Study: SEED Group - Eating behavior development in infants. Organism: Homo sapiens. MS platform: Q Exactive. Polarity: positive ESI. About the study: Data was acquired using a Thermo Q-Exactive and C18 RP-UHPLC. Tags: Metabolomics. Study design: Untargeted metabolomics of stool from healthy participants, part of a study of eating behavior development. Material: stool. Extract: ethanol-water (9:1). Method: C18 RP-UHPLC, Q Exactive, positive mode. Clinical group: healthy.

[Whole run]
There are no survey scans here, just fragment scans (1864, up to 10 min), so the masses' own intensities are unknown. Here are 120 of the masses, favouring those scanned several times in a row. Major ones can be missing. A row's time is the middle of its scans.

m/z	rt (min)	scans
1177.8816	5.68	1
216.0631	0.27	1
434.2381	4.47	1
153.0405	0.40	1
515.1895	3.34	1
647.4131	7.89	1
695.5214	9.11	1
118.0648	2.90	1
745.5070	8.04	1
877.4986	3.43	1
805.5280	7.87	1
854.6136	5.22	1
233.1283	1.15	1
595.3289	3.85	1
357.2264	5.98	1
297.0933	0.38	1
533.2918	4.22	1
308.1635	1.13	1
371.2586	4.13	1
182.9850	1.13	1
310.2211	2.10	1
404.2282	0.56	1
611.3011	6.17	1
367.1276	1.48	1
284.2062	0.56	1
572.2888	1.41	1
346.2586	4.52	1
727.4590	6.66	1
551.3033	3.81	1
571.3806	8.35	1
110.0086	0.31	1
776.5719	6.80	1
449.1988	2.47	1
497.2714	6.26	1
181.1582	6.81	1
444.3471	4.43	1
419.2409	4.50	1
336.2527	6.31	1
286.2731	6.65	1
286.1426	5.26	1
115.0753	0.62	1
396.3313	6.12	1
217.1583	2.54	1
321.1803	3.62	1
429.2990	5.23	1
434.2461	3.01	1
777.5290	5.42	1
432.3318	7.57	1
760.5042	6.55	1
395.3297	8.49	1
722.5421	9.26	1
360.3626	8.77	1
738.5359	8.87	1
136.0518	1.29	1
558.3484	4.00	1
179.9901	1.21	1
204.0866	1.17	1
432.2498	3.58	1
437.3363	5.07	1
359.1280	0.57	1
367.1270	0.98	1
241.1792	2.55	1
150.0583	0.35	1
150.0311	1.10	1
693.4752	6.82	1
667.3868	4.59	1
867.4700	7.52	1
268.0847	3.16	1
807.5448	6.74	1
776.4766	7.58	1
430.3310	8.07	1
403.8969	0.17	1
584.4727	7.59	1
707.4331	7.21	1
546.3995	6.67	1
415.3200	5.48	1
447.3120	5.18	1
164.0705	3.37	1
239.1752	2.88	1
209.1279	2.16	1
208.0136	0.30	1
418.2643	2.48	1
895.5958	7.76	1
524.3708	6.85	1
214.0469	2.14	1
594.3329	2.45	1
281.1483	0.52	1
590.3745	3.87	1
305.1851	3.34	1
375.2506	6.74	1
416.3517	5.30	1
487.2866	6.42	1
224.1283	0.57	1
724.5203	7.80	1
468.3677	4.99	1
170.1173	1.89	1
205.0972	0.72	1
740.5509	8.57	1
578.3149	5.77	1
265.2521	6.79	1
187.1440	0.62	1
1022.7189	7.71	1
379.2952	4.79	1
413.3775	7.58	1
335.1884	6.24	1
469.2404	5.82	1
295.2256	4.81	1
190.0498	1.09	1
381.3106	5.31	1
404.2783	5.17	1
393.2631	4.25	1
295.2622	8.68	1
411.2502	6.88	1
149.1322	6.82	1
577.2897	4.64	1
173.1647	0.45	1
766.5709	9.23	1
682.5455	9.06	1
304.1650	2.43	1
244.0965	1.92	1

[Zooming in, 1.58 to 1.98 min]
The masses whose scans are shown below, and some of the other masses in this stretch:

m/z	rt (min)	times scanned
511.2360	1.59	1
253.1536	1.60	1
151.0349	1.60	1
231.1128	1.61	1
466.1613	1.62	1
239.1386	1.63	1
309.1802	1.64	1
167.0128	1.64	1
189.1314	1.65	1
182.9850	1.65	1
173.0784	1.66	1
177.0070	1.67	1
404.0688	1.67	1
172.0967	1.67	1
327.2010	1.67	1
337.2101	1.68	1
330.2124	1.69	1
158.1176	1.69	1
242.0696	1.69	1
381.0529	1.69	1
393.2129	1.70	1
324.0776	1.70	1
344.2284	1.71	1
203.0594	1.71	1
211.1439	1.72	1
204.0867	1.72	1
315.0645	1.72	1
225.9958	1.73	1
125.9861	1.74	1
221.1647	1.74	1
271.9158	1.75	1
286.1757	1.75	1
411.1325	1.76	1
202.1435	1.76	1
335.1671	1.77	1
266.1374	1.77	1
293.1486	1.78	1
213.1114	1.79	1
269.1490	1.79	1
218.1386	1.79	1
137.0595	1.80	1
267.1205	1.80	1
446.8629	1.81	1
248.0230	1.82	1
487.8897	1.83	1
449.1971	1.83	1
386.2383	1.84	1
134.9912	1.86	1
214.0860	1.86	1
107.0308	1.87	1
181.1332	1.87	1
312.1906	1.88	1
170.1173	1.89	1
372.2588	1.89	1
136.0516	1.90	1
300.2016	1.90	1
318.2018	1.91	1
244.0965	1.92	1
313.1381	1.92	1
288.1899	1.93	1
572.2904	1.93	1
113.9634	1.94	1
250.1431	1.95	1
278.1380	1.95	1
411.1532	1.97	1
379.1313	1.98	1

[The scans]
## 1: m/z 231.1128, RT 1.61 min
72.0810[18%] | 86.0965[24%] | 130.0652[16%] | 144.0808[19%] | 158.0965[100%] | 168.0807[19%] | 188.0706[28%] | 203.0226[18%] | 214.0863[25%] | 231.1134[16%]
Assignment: C13H14N2O2, [M+H]+: Tetrahydroharman-3-carboxylic acid or an isomer (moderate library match). CC1NC(C(=O)O)Cc2c1[nH]c1ccccc21. Belongs to Alkaloids and derivatives / Harmala alkaloids.
Peaks: 130.0652 C9H8N+ (loss of C4H7NO2) | 144.0808 C10H10N+ (loss of C3H5NO2) | 158.0965 C11H12N+ (loss of C2H3NO2) | 168.0807 C12H10N+ (loss of CH5NO2) | 188.0706 C11H10NO2+ (loss of C2H5N) | 214.0863 C13H12NO2+ (loss of NH3) | 231.1134 C13H15N2O2+ (precursor)

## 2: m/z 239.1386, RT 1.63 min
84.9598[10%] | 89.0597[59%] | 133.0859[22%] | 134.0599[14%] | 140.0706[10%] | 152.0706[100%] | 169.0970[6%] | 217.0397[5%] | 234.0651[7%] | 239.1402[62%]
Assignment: Best ion formula, uncertain: C12H19N2O3+. Another ion of the same compound would help confirm this. Estimated probability 0.62.
Peaks: 134.0599 C8H8NO+ (loss of C4H11NO2) | 140.0706 C7H10NO2+ (loss of C5H9NO) | 152.0706 C8H10NO2+ (loss of C4H9NO) | 169.0970 C8H13N2O2+ (loss of C4H6O) | 239.1402 C12H19N2O3+ (precursor)

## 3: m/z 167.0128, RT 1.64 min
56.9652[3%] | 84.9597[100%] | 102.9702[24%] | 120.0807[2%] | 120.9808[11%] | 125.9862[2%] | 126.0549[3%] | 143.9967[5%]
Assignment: Likely inorganic or metal-containing ion. Estimated probability 0.80.

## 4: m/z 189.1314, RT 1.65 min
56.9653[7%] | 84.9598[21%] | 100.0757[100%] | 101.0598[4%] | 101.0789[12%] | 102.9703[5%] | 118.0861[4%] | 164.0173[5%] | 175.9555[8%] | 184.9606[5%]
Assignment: C9H18NO3+; most likely C9H17NO3 as [M+H]+. No structure assigned. What was isolated is the M+1 isotope of that ion. Estimated probability 0.89.

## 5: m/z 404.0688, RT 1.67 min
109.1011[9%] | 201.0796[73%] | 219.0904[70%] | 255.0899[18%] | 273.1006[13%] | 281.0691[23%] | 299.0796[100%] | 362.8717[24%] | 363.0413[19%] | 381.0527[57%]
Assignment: Small ions: 109.1011 C8H13+. No confident formula. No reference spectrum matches.

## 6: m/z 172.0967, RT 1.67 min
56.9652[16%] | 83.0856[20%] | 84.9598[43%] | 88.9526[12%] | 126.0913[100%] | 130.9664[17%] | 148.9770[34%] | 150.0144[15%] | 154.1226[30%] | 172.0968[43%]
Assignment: C8H14NO3+; most likely C8H13NO3 as [M+H]+. No structure assigned.

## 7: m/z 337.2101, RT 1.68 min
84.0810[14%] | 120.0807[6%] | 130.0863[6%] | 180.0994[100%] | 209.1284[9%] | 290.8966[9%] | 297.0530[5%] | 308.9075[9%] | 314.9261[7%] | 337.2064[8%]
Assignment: Best ion formula, uncertain: C16H30N2NaO4+. This scan alone may not settle the call. Estimated probability 0.64.
Peaks: 84.0810 C5H10N+ | 120.0807 C8H10N+ | 130.0863 C6H12NO2+ | 180.0994 C8H15NNaO2+ (loss of C8H15NO2) | 209.1284 C11H17N2O2+ | 337.2064 C16H30N2NaO4+ (precursor)

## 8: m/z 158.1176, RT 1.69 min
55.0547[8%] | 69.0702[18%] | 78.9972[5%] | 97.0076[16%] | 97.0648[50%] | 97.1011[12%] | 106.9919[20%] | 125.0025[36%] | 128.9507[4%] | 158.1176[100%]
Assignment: Composition C8H16NO2+; not identified further. This scan alone may not settle the call. Estimated probability 0.98.
Peaks: 55.0547 C4H7+ (loss of C4H9NO2) | 69.0702 C5H9+ (loss of C3H7NO2) | 97.0648 C6H9O+ (loss of C2H7NO) | 97.1011 C7H13+ (loss of CH3NO2) | 158.1176 C8H16NO2+ (precursor)

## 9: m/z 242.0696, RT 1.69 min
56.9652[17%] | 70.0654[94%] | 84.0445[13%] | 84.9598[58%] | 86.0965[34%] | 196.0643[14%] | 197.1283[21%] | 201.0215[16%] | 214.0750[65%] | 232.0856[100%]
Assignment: Neutral losses: CO to 214.0750, CH2O2 to 196.0643. Small ions: 86.0965 C5H12N+, 84.0445 C4H6NO+, 70.0654 C4H8N+. Often a marker: 86.0965 (leucine or isoleucine immonium), 70.0654 (proline immonium); isomers are possible. No confident formula. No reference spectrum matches.

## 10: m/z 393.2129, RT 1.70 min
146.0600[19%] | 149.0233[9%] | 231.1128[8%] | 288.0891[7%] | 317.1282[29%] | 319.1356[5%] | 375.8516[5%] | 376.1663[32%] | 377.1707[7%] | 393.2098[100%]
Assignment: No confident formula. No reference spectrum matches.

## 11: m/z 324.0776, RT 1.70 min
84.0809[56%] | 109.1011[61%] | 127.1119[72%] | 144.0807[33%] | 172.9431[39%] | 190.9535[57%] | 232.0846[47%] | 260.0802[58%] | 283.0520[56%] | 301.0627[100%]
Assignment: Small ions: 144.0807 C10H10N+, 109.1011 C8H13+, 84.0809 C5H10N+. Often a marker: 84.0809 (lysine or pipecolate immonium); isomers are possible. No confident formula. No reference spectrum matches.

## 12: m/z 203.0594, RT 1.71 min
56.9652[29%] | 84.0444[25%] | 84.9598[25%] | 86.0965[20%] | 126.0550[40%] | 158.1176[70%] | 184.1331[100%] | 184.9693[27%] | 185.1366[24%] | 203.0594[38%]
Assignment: Small ions: 126.0550 C6H8NO2+, 86.0965 C5H12N+, 84.0444 C4H6NO+. Often a marker: 86.0965 (leucine or isoleucine immonium), 84.0444 (glutamate or glutamine fragment); isomers are possible. No confident formula. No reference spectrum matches.

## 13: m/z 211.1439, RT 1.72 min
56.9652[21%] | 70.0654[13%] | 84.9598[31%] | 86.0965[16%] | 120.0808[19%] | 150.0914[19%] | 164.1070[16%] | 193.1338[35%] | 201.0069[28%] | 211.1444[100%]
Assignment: Composition C11H19N2O2+; not identified further. Estimated probability 0.94.
Peaks: 70.0654 C4H8N+ (loss of C7H11NO2) | 86.0965 C5H12N+ (loss of C6H7NO2) | 120.0808 C8H10N+ (loss of C3H9NO2) | 150.0914 C9H12NO+ (loss of C2H7NO) | 164.1070 C10H14NO+ (loss of CH5NO) | 193.1338 C11H17N2O+ (loss of H2O) | 211.1444 C11H19N2O2+ (precursor)

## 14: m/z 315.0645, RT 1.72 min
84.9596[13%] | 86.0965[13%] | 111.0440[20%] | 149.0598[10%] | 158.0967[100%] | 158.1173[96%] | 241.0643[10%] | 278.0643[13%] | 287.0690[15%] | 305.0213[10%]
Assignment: Neutral losses: CO to 287.0690. Small ions: 158.0967 C11H12N+, 111.0440 C6H7O2+, 86.0965 C5H12N+. No confident formula. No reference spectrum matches.

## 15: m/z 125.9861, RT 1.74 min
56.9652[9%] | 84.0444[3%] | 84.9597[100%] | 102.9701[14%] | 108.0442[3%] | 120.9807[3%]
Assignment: Likely calcium adduct ion: CaC3H4NO2+. Estimated probability 0.65.

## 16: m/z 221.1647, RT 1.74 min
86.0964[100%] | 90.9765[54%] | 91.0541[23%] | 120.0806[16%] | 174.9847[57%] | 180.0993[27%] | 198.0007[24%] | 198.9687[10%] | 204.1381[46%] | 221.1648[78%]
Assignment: C13H21N2O+; most likely C13H20N2O as [M+H]+. No structure assigned. Estimated probability 0.93. Class: Benzene and substituted derivatives.
Peaks: 86.0964 C5H12N+ (loss of C8H9NO) | 91.0541 C7H7+ (loss of C6H14N2O) | 120.0806 C8H10N+ (loss of C5H11NO) | 204.1381 C13H18NO+ (loss of NH3) | 221.1648 C13H21N2O+ (precursor)
Chance of each structure for C13H20N2O [M+H]+: N-(5-aminopentyl)-2-phenylacetamide, NCCCCCNC(=O)Cc1ccccc1 (in silico) 0.22 | something else 0.78

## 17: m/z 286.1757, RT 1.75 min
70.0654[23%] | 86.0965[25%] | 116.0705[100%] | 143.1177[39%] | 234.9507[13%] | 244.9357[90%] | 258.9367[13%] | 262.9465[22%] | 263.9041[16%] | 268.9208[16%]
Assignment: C13H24N3O4+; most likely C13H23N3O4 as [M+H]+. No structure assigned. Estimated probability 0.80.
Peaks: 70.0654 C4H8N+ | 86.0965 C5H12N+ | 116.0705 C5H10NO2+ (loss of C8H14N2O2) | 143.1177 C7H15N2O+ (loss of C6H9NO3)
Chance of each structure for C13H23N3O4 [M+H]+: CC(C)CC(N)C(=O)NCC(=O)N1CCCC1C(=O)O 0.15 | Gly-Leu-Pro, CC(C)CC(NC(=O)CN)C(=O)N1CCCC1C(=O)O 0.13 | Gly-Ile-Pro, CCC(C)C(NC(=O)CN)C(=O)N1CCCC1C(=O)O 0.09 | Ile-Gly-Pro, CCC(C)C(N)C(=O)NCC(=O)N1CCCC1C(=O)O 0.06 | Ala-Val-Pro, CC(N)C(=O)NC(C(=O)N1CCCC1C(=O)O)C(C)C 0.05 | something else 0.52

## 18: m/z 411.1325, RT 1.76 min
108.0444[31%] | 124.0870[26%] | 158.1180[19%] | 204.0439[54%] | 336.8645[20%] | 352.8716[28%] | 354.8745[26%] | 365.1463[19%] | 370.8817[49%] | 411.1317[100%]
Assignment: C17H23N4O6S+; most likely C17H22N4O6S as [M+H]+. No structure assigned. Estimated probability 0.87.
Peaks: 108.0444 C6H6NO+ | 124.0870 C6H10N3+ | 158.1180 C8H16NO2+ | 365.1463 C16H21N4O6+ (loss of CH2S) | 411.1317 C17H23N4O6S+ (precursor)
Chance of each structure for C17H22N4O6S [M+H]+: Cc1cc(C)nc(NS(=O)(=O)c2ccc(NC3OCC(O)C(O)C3O)cc2)n1 (in silico) 0.20 | something else 0.80

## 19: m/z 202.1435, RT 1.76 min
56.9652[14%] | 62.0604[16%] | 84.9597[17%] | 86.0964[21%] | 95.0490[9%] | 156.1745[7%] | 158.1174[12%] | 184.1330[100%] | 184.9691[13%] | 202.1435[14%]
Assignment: Best ion formula, uncertain: C10H20NO3+. Estimated probability 0.88.
Peaks: 62.0604 C2H8NO+ (loss of C8H12O2) | 86.0964 C5H12N+ (loss of C5H8O3) | 95.0490 C6H7O+ | 158.1174 C8H16NO2+ (loss of C2H4O) | 184.1330 C10H18NO2+ (loss of H2O) | 202.1435 C10H20NO3+ (precursor)

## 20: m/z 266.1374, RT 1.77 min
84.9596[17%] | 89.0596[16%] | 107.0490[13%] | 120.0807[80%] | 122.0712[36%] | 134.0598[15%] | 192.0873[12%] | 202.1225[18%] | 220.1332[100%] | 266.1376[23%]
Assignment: Composition C14H20NO4+; not identified further. Estimated probability 0.99.
Peaks: 107.0490 C7H7O+ (loss of C7H13NO3) | 120.0807 C8H10N+ (loss of C6H10O4) | 134.0598 C8H8NO+ (loss of C6H12O3) | 202.1225 C13H16NO+ (loss of CH2O2 + H2O) | 220.1332 C13H18NO2+ (loss of CH2O2) | 266.1376 C14H20NO4+ (precursor)

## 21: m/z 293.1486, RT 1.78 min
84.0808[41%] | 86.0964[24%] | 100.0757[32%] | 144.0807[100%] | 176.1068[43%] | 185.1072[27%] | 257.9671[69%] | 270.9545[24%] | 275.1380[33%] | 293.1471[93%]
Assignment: Neutral losses: H2O to 275.1380. Small ions: 144.0807 C10H10N+, 100.0757 C5H10NO+, 86.0964 C5H12N+, 84.0808 C5H10N+. Often a marker: 86.0964 (leucine or isoleucine immonium), 84.0808 (lysine or pipecolate immonium); isomers are possible. No confident formula. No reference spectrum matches.

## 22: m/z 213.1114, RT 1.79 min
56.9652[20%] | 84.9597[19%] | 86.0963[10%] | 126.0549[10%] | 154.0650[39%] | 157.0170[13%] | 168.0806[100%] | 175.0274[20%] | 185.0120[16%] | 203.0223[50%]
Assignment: No confident formula. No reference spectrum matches.

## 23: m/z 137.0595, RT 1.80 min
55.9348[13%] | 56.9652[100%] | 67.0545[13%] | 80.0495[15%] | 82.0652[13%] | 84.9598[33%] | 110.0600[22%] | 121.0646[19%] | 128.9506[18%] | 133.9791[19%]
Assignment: C8H9O2+; most likely C8H8O2 as [M+H]+. No structure assigned. Some main peaks are unassigned, so the spectrum may be mixed.

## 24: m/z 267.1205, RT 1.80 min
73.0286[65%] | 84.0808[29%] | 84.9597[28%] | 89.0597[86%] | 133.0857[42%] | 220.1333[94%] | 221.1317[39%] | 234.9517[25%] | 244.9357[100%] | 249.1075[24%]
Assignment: Small ions: 89.0597 C4H9O2+, 84.0808 C5H10N+, 73.0286 C3H5O2+. Often a marker: 89.0597 (polyethylene glycol unit), 84.0808 (lysine or pipecolate immonium); isomers are possible. No confident formula. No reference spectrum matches.

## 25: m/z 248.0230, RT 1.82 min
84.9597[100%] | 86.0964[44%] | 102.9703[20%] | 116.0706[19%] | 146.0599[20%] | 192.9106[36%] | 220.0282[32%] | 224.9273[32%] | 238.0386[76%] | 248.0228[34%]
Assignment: Likely calcium adduct ion: CaC10H10NO4+. Estimated probability 0.61.

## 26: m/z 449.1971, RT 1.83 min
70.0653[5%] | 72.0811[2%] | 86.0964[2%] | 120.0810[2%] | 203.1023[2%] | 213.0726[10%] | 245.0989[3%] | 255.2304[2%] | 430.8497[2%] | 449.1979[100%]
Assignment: Best ion formula, uncertain: C19H30N4NaO7+. Another ion of the same compound would help confirm this. Estimated probability 0.51.
Peaks: 70.0653 C4H8N+ | 72.0811 C4H10N+ | 86.0964 C5H12N+ | 120.0810 C8H10N+ | 203.1023 C8H15N2O4+ | 245.0989 C9H18NaO6+ | 449.1979 C19H30N4NaO7+ (precursor)

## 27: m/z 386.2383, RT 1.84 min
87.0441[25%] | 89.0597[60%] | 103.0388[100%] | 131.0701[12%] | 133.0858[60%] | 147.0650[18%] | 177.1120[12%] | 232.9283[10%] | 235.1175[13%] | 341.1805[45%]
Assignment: C16H36NO9+; most likely C16H32O9 as [M+NH4]+. No structure assigned. Estimated probability 0.96.
Peaks: 87.0441 C4H7O2+ | 89.0597 C4H9O2+ | 103.0388 C4H7O3+ | 131.0701 C6H11O3+ | 133.0858 C6H13O3+ | 147.0650 C6H11O4+ | 177.1120 C8H17O4+ | 341.1805 C14H29O9+ (loss of C2H7N)
Chance of each structure for C16H32O9 [M+NH4]+: CCOC(=O)COCCOCCOCCOCCOCCOCCO 0.14 | something else 0.86

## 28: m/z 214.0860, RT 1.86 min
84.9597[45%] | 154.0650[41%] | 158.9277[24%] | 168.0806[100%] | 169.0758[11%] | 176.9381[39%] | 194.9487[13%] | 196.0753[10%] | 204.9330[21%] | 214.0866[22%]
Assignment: Composition C13H12NO2+; not identified further.

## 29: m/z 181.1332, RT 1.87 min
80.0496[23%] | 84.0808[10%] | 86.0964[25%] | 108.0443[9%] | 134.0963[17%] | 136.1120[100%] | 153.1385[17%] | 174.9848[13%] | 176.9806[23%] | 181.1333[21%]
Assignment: C10H17N2O+; most likely C10H16N2O as [M+H]+. No structure assigned. Estimated probability 0.78.
Peaks: 80.0496 C5H6N+ (loss of C5H11NO) | 84.0808 C5H10N+ (loss of C5H7NO) | 86.0964 C5H12N+ (loss of C5H5NO) | 108.0443 C6H6NO+ (loss of C4H11N) | 134.0963 C9H12N+ (loss of CH5NO) | 136.1120 C9H14N+ (loss of CH3NO) | 153.1385 C9H17N2+ (loss of CO) | 181.1333 C10H17N2O+ (precursor)
Chance of each structure for C10H16N2O [M+H]+: NCCCCCn1cccc1C=O (in silico) 0.19 | something else 0.81

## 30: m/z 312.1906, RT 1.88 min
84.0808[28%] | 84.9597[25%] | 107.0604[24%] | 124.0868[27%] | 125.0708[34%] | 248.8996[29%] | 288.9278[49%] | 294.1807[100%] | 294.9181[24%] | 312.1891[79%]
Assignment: Neutral losses: H2O to 294.1807. Small ions: 124.0868 C6H10N3+, 107.0604 C6H7N2+, 84.0808 C5H10N+. Often a marker: 84.0808 (lysine or pipecolate immonium); isomers are possible. No confident formula. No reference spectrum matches.

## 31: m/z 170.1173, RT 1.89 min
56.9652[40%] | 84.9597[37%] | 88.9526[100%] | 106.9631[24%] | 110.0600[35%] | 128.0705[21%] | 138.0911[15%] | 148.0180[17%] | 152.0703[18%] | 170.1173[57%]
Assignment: C9H16NO2+; most likely C9H15NO2 as [M+H]+. No structure assigned. Some main peaks are unassigned, so the spectrum may be mixed.

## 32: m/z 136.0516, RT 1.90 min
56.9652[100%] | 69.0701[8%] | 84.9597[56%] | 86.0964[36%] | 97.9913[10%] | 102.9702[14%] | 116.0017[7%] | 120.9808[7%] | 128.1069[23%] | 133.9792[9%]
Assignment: Small ions: 69.0701 C5H9+. No confident formula. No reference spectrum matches.

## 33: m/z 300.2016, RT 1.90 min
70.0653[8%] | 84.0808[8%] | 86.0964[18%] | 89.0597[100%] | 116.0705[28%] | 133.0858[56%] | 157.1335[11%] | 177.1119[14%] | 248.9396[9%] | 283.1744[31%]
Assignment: Composition C12H30NO7+; not identified further. Estimated probability 1.00. Class: Organooxygen compounds.
Peaks: 89.0597 C4H9O2+ | 133.0858 C6H13O3+ | 283.1744 C12H27O7+ (loss of NH3)

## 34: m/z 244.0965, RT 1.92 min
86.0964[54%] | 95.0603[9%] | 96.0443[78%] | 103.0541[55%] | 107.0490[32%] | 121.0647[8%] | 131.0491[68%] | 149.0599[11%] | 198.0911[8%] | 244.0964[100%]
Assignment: Best ion formula, uncertain: C14H14NO3+. Estimated probability 0.86.
Peaks: 96.0443 C5H6NO+ (loss of C9H8O2) | 103.0541 C8H7+ (loss of C6H7NO3) | 107.0490 C7H7O+ (loss of C7H7NO2) | 121.0647 C8H9O+ (loss of C6H5NO2) | 131.0491 C9H7O+ (loss of C5H7NO2) | 149.0599 C9H9O2+ (loss of C5H5NO) | 198.0911 C13H12NO+ (loss of CH2O2) | 244.0964 C14H14NO3+ (precursor)

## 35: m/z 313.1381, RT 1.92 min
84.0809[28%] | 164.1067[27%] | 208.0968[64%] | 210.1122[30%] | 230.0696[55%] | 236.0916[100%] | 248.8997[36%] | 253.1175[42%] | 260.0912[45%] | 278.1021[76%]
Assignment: Best ion formula, uncertain: C14H21N2O6+. The call may need more than this one scan. Estimated probability 0.60.
Peaks: 84.0809 C5H10N+ | 164.1067 C10H14NO+ (loss of C4H7NO5) | 208.0968 C11H14NO3+ (loss of C3H7NO3) | 210.1122 C11H16NO3+ (loss of C3H5NO3) | 230.0696 C12H10N2O3+• | 236.0916 C12H14NO4+ (loss of C2H7NO2) | 253.1175 C12H17N2O4+ (loss of C2H4O2) | 260.0912 C14H14NO4+ (loss of 2 H2O + NH3) | 278.1021 C14H16NO5+ (loss of H2O + NH3)

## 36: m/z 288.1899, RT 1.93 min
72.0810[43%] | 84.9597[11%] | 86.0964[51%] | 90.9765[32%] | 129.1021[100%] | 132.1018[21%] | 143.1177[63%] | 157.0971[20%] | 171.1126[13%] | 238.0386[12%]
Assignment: C13H26N3O4+; most likely C13H25N3O4 as [M+H]+. No structure assigned. Estimated probability 0.95.
Peaks: 72.0810 C4H10N+ | 86.0964 C5H12N+ | 129.1021 C6H13N2O+ (loss of C7H13NO3) | 132.1018 C6H14NO2+ (loss of C7H12N2O2) | 143.1177 C7H15N2O+ (loss of C6H11NO3) | 157.0971 C7H13N2O2+ (loss of C6H13NO2) | 171.1126 C8H15N2O2+ (loss of C5H11NO2)
Chance of each structure for C13H25N3O4 [M+H]+: Gly-Ile-Val, CCC(C)C(NC(=O)CN)C(=O)NC(C(=O)O)C(C)C 0.07 | Gly-Val-Ile, CCC(C)C(NC(=O)C(NC(=O)CN)C(C)C)C(=O)O 0.06 | something else 0.87

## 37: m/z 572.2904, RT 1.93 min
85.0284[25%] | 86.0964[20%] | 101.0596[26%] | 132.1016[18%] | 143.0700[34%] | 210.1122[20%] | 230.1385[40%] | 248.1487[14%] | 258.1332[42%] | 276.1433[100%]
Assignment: Best ion formula, uncertain: C24H46NO14+. Estimated probability 0.75.
Peaks: 85.0284 C4H5O2+ | 86.0964 C5H12N+ | 101.0596 C5H9O2+ | 132.1016 C6H14NO2+ | 143.0700 C7H11O3+ | 210.1122 C11H16NO3+ | 230.1385 C11H20NO4+ | 248.1487 C11H22NO5+ | 258.1332 C12H20NO5+ | 276.1433 C12H22NO6+

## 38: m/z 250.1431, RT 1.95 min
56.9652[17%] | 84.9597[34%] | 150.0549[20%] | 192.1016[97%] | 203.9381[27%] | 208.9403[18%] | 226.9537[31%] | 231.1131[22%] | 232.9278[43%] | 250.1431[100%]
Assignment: Best ion formula, uncertain: C14H20NO3+.

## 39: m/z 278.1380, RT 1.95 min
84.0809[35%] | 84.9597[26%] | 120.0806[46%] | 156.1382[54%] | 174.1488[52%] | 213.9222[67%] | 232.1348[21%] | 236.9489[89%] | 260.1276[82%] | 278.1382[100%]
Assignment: C15H20NO4+; most likely C15H19NO4 as [M+H]+. No structure assigned.

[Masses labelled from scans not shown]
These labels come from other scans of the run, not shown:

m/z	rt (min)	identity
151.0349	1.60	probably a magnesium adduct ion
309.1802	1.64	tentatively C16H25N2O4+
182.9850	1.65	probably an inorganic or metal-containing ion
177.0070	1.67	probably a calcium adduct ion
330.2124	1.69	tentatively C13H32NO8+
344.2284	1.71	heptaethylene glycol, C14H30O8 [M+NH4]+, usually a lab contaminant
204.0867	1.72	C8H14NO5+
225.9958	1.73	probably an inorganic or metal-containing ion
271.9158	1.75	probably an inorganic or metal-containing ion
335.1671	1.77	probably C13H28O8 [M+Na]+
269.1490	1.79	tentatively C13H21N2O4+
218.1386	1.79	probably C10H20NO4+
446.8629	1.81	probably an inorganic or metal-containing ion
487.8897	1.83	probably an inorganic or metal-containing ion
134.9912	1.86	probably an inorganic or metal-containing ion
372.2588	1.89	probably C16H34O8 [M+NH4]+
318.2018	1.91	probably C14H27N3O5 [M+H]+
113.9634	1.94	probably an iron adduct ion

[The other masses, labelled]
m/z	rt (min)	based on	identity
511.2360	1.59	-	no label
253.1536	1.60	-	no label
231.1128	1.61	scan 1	tentatively Tetrahydroharman-3-carboxylic acid or an isomer, C13H14N2O2 [M+H]+
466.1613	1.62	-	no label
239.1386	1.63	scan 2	tentatively C12H19N2O3+
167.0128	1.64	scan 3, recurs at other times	probably an inorganic or metal-containing ion (perhaps background, or a peak's tail)
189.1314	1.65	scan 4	perhaps an isotope peak of C9H18NO3+
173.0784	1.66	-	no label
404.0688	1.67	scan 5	no label
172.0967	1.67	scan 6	probably C8H13NO3 [M+H]+
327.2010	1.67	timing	probably [M+H]+ of the molecule that gives 344.2284 (heptaethylene glycol), usually a lab contaminant
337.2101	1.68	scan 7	tentatively C16H30N2NaO4+
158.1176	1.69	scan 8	probably C8H16NO2+
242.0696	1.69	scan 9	no label
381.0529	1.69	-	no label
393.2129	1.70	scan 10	no label
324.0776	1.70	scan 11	no label
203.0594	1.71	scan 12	no label
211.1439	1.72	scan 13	C11H19N2O2+
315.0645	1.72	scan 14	no label
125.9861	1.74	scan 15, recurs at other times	probably a calcium adduct ion (perhaps background, or a peak's tail)
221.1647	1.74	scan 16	probably C13H20N2O [M+H]+
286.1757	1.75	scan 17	probably C13H23N3O4 [M+H]+
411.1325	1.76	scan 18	probably C17H22N4O6S [M+H]+
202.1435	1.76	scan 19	tentatively C10H20NO3+
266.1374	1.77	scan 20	C14H20NO4+
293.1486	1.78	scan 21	no label
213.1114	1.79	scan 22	no label
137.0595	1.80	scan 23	probably C8H8O2 [M+H]+ (the spectrum may be mixed)
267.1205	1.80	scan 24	no label
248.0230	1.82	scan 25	probably a calcium adduct ion
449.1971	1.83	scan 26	tentatively C19H30N4NaO7+
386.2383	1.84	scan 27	probably C16H32O9 [M+NH4]+
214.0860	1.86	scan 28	probably C13H12NO2+
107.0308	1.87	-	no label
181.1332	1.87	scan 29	probably C10H16N2O [M+H]+
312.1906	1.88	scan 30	no label
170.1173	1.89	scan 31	probably C9H15NO2 [M+H]+ (the spectrum may be mixed)
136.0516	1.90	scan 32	no label
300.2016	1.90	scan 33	C12H30NO7+
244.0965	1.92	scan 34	tentatively C14H14NO3+
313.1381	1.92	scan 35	tentatively C14H21N2O6+
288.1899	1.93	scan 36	probably C13H25N3O4 [M+H]+
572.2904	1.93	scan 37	tentatively C24H46NO14+
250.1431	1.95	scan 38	tentatively C14H20NO3+
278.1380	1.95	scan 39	probably C15H19NO4 [M+H]+
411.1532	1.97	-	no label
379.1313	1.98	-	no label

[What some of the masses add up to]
- At 1.71 min, 2 masses probably come from one molecule, heptaethylene glycol (C14H30O8), usually a lab contaminant: 344.2284 [M+NH4]+ and 327.2010 [M+H]+.